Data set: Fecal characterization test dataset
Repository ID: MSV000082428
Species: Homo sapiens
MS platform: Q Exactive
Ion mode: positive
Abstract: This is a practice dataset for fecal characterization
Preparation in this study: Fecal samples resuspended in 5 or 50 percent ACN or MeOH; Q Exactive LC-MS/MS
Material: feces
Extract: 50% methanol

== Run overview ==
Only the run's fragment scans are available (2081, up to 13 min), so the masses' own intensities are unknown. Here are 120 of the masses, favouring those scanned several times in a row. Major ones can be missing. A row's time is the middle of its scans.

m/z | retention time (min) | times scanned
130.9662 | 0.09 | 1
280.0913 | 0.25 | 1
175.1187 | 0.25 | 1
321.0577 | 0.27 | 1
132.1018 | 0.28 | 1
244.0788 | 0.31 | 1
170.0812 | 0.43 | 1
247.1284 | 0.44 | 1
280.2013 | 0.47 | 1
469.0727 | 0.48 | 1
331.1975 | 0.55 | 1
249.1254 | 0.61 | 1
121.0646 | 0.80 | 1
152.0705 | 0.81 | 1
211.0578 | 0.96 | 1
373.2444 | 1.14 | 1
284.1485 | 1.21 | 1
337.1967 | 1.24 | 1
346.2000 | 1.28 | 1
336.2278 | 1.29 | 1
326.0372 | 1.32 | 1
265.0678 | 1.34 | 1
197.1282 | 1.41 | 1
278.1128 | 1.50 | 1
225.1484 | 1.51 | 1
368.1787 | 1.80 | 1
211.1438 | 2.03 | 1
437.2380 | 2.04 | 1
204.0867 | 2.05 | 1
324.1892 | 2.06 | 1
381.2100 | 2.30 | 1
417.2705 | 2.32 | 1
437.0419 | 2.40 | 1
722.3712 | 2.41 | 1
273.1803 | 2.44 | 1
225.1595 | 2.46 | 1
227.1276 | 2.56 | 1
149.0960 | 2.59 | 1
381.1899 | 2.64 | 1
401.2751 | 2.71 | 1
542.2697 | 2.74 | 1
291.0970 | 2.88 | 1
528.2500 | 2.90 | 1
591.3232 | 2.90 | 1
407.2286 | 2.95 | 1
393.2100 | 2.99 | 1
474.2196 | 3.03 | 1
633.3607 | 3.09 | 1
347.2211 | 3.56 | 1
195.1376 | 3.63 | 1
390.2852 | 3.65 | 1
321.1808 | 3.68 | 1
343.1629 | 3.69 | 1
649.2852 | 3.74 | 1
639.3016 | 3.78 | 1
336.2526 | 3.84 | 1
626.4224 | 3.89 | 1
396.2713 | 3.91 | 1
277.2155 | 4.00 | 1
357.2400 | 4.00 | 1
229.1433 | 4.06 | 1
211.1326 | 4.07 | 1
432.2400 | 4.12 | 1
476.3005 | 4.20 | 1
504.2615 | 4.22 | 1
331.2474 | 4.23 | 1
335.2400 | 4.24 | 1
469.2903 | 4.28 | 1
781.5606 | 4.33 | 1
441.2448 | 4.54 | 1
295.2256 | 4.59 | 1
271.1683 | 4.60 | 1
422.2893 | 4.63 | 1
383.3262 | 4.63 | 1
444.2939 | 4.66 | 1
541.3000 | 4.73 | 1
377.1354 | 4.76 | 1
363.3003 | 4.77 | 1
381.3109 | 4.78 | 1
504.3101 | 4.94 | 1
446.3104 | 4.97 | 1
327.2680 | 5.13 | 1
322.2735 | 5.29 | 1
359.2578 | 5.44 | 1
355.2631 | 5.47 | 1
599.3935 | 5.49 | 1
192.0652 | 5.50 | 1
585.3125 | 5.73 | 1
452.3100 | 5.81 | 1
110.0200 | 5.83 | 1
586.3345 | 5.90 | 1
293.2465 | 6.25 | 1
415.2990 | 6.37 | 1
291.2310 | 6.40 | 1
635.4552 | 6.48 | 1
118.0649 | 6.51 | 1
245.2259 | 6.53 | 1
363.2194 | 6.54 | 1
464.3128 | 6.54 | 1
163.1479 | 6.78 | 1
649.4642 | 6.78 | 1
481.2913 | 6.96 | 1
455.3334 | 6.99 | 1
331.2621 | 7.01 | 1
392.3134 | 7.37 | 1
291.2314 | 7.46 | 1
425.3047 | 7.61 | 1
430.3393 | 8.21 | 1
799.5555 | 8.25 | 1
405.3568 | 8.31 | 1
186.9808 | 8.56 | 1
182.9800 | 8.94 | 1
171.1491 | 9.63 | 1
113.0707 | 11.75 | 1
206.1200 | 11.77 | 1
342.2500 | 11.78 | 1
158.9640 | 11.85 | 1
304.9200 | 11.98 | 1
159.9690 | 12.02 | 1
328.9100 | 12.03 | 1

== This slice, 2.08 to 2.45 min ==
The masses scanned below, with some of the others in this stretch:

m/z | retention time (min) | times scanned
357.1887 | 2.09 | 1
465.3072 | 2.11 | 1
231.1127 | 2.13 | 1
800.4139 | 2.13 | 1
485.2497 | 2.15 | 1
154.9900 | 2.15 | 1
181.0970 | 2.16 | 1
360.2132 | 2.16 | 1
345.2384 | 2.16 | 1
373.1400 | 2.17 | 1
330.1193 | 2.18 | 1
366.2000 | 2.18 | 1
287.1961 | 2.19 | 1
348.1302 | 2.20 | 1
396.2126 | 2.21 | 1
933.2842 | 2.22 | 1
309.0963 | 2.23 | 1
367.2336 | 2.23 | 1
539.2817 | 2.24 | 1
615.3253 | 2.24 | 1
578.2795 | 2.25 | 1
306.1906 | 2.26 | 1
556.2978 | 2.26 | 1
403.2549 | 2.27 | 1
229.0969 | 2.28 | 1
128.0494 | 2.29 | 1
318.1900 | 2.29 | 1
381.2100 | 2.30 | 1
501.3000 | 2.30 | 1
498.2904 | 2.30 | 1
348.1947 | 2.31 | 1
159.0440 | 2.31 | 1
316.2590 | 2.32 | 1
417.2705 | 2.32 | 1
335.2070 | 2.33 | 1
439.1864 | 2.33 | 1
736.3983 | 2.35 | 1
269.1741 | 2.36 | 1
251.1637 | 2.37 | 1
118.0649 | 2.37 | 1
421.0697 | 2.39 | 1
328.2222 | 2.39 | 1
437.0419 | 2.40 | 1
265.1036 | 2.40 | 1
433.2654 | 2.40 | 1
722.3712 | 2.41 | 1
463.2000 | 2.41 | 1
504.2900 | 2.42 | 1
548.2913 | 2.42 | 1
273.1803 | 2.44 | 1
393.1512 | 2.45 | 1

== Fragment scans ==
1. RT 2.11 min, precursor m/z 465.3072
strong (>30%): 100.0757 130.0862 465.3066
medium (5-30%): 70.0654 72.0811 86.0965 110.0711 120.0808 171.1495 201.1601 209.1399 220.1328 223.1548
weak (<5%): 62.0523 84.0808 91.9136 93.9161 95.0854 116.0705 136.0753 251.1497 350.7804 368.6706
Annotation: Fragment formulas: 130.0862 C6H12NO2+, 100.0757 C5H10NO+. Likely formula C24H40N4O5 ([M+H]+, ion C24H41N4O5+).
Ranked candidates for C24H40N4O5 [M+H]+: 0.11 CC(=O)NCCCNCCCCN(CCCNC(=O)C(C)O)C(=O)CCc1ccc(O)cc1 (in silico); 0.89 something else

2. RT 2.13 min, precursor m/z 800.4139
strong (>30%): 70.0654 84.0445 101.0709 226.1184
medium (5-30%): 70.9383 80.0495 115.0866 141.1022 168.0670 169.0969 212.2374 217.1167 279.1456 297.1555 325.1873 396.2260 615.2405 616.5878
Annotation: Assigned product ions: 226.1184 C10H16N3O3+, 101.0709 C4H9N2O+, 84.0445 C4H6NO+, 70.0654 C4H8N+. Best ion formula, uncertain: C34H58N9O13+.

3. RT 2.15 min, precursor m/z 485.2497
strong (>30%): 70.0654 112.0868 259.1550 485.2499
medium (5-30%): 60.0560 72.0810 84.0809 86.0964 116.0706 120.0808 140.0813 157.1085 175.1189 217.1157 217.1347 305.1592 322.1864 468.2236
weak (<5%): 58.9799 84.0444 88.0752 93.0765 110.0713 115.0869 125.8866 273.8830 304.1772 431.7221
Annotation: Assigned ions: 322.1864 C15H24N5O3+, 112.0868 C5H10N3+, 70.0654 C4H8N+. Likely Arg-Phe-Tyr, NC(N)=NCCCC(N)C(=O)NC(Cc1ccccc1)C(=O)NC(Cc1ccc(O)cc1)C(=O)O or a close isomer (C24H32N6O5, [M+H]+). Likely class: Polypeptides.

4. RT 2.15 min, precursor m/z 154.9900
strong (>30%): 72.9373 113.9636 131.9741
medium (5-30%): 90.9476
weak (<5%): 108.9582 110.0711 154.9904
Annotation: Likely inorganic or metal-containing ion.

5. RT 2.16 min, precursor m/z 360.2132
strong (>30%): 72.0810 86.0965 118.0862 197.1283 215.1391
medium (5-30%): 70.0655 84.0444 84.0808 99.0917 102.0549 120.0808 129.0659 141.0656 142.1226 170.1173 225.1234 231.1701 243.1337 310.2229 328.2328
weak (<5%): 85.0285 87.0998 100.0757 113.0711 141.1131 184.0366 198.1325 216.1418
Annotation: Fragment formulas: 118.0862 C5H12NO2+, 86.0965 C5H12N+, 72.0810 C4H10N+. Tentatively Glu-Ile-Val, CCC(C)C(NC(=O)C(N)CCC(=O)O)C(=O)NC(C(=O)O)C(C)C or a related isomer (C16H29N3O6, [M+H]+). Likely class: Polypeptides.
Ranked candidates for C16H29N3O6 [M+H]+: 0.34 Glu-Ile-Val, CCC(C)C(NC(=O)C(N)CCC(=O)O)C(=O)NC(C(=O)O)C(C)C; 0.09 Glu-Leu-Val, CC(C)CC(NC(=O)C(N)CCC(=O)O)C(=O)NC(C(=O)O)C(C)C; 0.57 something else

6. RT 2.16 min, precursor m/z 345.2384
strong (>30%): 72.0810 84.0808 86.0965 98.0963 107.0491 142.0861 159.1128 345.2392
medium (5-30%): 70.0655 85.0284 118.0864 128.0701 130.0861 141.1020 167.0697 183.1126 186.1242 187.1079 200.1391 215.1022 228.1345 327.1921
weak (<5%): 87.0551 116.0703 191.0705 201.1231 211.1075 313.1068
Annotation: Formula candidates: C17H33N2O5+, score 0.33. Small ions: 159.1128 C7H15N2O2+, 142.0861 C7H12NO2+, 98.0963 C6H12N+, 86.0965 C5H12N+, 84.0808 C5H10N+. Possible markers: 86.0965 (leucine or isoleucine immonium), 84.0808 (lysine or pipecolate immonium).

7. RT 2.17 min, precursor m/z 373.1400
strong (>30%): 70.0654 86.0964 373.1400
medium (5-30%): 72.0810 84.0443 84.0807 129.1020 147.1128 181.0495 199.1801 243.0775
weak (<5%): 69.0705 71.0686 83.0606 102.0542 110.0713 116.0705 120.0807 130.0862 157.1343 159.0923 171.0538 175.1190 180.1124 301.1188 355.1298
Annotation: Small ions: 129.1020 C6H13N2O+, 86.0964 C5H12N+, 84.0807 C5H10N+, 72.0810 C4H10N+, 70.0654 C4H8N+. Possible markers: 86.0964 (leucine or isoleucine immonium), 84.0807 (lysine or pipecolate immonium), 70.0654 (proline immonium).

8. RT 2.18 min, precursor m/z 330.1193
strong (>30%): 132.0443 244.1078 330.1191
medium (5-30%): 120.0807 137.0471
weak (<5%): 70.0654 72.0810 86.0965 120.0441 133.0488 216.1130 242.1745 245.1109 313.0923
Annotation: Small ions: 120.0807 C8H10N+.

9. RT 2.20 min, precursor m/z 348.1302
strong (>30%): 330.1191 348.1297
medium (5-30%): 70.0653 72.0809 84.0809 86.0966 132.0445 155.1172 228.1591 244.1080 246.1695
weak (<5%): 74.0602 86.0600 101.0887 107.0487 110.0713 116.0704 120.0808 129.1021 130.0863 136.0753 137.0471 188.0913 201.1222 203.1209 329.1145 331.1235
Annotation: Precursor loses H2O to 330.1191. Small ions: 86.0966 C5H12N+, 84.0809 C5H10N+, 72.0809 C4H10N+, 70.0653 C4H8N+.

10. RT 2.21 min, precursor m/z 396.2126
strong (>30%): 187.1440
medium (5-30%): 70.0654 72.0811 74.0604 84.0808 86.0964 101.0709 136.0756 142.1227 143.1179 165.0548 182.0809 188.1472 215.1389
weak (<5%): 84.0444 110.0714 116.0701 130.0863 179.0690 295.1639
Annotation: Fragments: 215.1389 C10H19N2O3+, 187.1440 C9H19N2O2+, 101.0709 C4H9N2O+, 86.0964 C5H12N+. Likely formula C19H29N3O6 ([M+H]+, ion C19H30N3O6+). Likely class: Polypeptides.
Ranked candidates for C19H29N3O6 [M+H]+: 0.27 Thr-Leu-Tyr, CC(C)CC(NC(=O)C(N)C(C)O)C(=O)NC(Cc1ccc(O)cc1)C(=O)O; 0.11 Thr-Ile-Tyr, CCC(C)C(NC(=O)C(N)C(C)O)C(=O)NC(Cc1ccc(O)cc1)C(=O)O; 0.62 something else

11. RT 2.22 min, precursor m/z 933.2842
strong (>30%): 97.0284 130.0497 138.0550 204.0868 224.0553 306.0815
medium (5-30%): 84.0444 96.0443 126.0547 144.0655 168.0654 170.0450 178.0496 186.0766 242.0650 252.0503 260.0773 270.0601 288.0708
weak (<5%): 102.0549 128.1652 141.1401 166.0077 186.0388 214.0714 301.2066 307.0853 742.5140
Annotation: Small ions: 168.0654 C8H10NO3+, 138.0550 C7H8NO2+, 130.0497 C5H8NO3+, 97.0284 C5H5O2+, 84.0444 C4H6NO+. Possible markers: 84.0444 (glutamate or glutamine fragment).

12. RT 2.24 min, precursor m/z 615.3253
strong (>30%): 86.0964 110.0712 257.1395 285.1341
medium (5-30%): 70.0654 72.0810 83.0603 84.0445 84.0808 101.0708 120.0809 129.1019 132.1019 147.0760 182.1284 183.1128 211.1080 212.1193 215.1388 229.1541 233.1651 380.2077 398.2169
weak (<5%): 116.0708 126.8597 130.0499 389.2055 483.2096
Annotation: Fragment formulas: 257.1395 C14H17N4O+, 110.0712 C5H8N3+. Likely formula C29H42N8O7 ([M+H]+, ion C29H43N8O7+).

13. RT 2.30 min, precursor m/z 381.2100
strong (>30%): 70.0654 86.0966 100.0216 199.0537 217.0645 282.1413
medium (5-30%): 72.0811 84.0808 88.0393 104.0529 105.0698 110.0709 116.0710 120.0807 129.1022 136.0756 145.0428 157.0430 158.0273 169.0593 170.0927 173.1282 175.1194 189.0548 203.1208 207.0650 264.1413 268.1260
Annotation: The ion is C16H30N4NaO5+. This ion alone may not settle the call.

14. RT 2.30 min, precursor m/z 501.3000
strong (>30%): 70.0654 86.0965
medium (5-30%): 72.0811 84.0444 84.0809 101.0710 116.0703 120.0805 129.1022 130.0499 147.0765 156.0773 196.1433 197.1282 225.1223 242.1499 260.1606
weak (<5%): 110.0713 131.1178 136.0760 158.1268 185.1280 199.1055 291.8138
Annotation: Best ion formula, uncertain: C22H41N6O7+. This ion alone may not settle the call.

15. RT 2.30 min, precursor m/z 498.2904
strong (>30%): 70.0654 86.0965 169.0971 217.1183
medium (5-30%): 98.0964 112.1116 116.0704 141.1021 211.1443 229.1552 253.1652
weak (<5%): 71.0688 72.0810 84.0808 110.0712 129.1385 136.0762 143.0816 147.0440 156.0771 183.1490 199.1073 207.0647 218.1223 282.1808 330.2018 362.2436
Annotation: Peaks explained: 217.1183 C9H17N2O4+, 70.0654 C4H8N+. Likely formula C23H39N5O7 ([M+H]+, ion C23H40N5O7+). Likely class: Polypeptides.

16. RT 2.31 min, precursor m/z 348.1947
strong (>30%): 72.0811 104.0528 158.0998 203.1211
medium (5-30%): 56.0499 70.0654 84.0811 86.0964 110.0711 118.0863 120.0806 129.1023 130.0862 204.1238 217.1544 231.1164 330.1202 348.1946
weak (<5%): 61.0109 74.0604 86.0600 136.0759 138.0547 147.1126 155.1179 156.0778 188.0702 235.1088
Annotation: Assigned product ions: 231.1164 C10H19N2O2S+, 203.1211 C9H19N2OS+, 158.0998 C8H16NS+, 118.0863 C5H12NO2+, 104.0528 C4H10NS+, 72.0811 C4H10N+. Tentatively Met-Val-Val, CSCCC(N)C(=O)NC(C(=O)NC(C(=O)O)C(C)C)C(C)C or a related isomer (C15H29N3O4S, [M+H]+).

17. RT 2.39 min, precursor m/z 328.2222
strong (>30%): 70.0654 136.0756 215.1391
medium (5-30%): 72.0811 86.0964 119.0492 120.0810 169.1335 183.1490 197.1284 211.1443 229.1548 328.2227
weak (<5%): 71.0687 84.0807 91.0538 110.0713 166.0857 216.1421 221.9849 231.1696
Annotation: Fragment formulas: 136.0756 C8H10NO+, 70.0654 C4H8N+. Tentatively Ile-Pro-Val, CCC(C)C(N)C(=O)N1CCCC1C(=O)NC(C(=O)O)C(C)C or a related isomer (C16H29N3O4, [M+H]+).

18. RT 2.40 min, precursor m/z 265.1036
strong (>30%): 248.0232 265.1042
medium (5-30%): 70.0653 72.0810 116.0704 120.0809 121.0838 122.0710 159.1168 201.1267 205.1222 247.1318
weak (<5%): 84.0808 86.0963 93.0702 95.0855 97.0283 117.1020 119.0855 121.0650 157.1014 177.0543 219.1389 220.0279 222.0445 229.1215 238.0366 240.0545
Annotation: Small ions: 122.0710 C6H8N3+, 121.0650 C8H9O+, 116.0704 C5H10NO2+, 72.0810 C4H10N+, 70.0653 C4H8N+. Possible markers: 70.0653 (proline immonium).

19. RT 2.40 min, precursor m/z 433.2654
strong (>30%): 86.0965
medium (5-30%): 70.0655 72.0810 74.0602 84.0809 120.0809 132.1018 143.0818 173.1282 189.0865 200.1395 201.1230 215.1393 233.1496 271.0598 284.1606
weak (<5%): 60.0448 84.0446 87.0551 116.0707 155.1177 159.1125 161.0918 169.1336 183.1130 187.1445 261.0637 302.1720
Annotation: Peaks explained: 215.1393 C10H19N2O3+, 86.0965 C5H12N+. Likely formula C19H36N4O7 ([M+H]+, ion C19H37N4O7+).

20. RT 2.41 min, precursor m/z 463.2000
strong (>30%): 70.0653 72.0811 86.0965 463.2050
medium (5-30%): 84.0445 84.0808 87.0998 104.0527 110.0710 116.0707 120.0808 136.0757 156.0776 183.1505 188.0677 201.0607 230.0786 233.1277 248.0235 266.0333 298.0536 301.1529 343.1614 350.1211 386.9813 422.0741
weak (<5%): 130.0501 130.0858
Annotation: Small ions: 86.0965 C5H12N+, 84.0808 C5H10N+, 84.0445 C4H6NO+, 72.0811 C4H10N+, 70.0653 C4H8N+. Possible markers: 86.0965 (leucine or isoleucine immonium), 84.0808 (lysine or pipecolate immonium), 84.0445 (glutamate or glutamine fragment).

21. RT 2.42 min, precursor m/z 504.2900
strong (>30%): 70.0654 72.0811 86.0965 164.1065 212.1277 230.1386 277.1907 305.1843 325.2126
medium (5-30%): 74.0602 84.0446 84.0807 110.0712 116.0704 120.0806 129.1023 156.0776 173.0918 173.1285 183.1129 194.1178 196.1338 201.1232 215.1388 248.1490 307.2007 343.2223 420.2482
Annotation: Fragments: 277.1907 C16H25N2O2+, 230.1386 C11H20NO4+, 86.0965 C5H12N+. Best ion formula, uncertain: C23H42N3O9+.

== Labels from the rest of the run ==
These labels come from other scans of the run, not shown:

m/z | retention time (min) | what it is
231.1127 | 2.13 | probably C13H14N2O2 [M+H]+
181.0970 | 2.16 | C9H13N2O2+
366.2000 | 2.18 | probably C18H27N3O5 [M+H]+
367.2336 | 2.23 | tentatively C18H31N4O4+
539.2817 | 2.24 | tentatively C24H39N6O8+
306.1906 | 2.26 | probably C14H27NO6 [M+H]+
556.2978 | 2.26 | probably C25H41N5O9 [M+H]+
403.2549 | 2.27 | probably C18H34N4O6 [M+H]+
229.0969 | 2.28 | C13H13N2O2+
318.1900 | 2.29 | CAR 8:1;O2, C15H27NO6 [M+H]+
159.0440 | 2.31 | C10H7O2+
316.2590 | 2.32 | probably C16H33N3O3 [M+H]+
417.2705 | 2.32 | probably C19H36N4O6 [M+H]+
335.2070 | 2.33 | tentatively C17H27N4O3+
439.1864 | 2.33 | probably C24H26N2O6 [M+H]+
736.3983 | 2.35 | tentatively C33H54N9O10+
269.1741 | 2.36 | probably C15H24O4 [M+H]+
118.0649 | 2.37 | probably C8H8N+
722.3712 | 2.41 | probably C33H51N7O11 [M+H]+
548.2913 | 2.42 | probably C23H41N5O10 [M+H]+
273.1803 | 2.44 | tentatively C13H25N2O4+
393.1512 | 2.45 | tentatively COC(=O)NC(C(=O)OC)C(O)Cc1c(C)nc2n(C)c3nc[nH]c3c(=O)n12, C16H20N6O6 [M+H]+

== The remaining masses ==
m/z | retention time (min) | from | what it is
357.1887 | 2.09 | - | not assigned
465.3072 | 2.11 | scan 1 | probably C24H40N4O5 [M+H]+
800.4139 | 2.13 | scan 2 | tentatively C34H58N9O13+
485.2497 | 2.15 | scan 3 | likely Arg-Phe-Tyr or an isomer, C24H32N6O5 [M+H]+
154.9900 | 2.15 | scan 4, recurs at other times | probably an inorganic or metal-containing ion (perhaps background, or a peak's tail)
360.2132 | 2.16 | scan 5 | tentatively Glu-Ile-Val or an isomer, C16H29N3O6 [M+H]+
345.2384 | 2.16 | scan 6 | not assigned
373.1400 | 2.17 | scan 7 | not assigned
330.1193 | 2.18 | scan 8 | not assigned
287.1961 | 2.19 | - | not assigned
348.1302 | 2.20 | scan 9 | not assigned
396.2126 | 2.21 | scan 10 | probably C19H29N3O6 [M+H]+
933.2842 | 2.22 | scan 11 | not assigned
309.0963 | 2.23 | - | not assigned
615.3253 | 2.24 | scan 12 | probably C29H42N8O7 [M+H]+
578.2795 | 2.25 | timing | probably [M+Na]+ of the molecule that gives 556.2978 (C25H41N5O9)
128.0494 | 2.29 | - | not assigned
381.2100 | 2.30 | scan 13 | probably C16H30N4NaO5+
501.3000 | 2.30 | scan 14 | tentatively C22H41N6O7+
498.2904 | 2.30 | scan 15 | probably C23H39N5O7 [M+H]+
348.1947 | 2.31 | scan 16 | tentatively Met-Val-Val or an isomer, C15H29N3O4S [M+H]+
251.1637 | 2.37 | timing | probably [M+H-H2O]+ of the molecule that gives 269.1741 (C15H24O4)
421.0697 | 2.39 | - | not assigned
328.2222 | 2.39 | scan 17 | tentatively Ile-Pro-Val or an isomer, C16H29N3O4 [M+H]+
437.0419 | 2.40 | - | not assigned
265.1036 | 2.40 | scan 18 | not assigned
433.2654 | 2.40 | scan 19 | probably C19H36N4O7 [M+H]+
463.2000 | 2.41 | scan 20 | not assigned
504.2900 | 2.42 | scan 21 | tentatively C23H42N3O9+

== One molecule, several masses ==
- At 2.26 min, 2 masses probably come from one molecule, C25H41N5O9: 556.2978 [M+H]+ and 578.2795 [M+Na]+.
- At 2.36 min, 2 masses probably come from one molecule, C15H24O4: 269.1741 [M+H]+ and 251.1637 [M+H-H2O]+.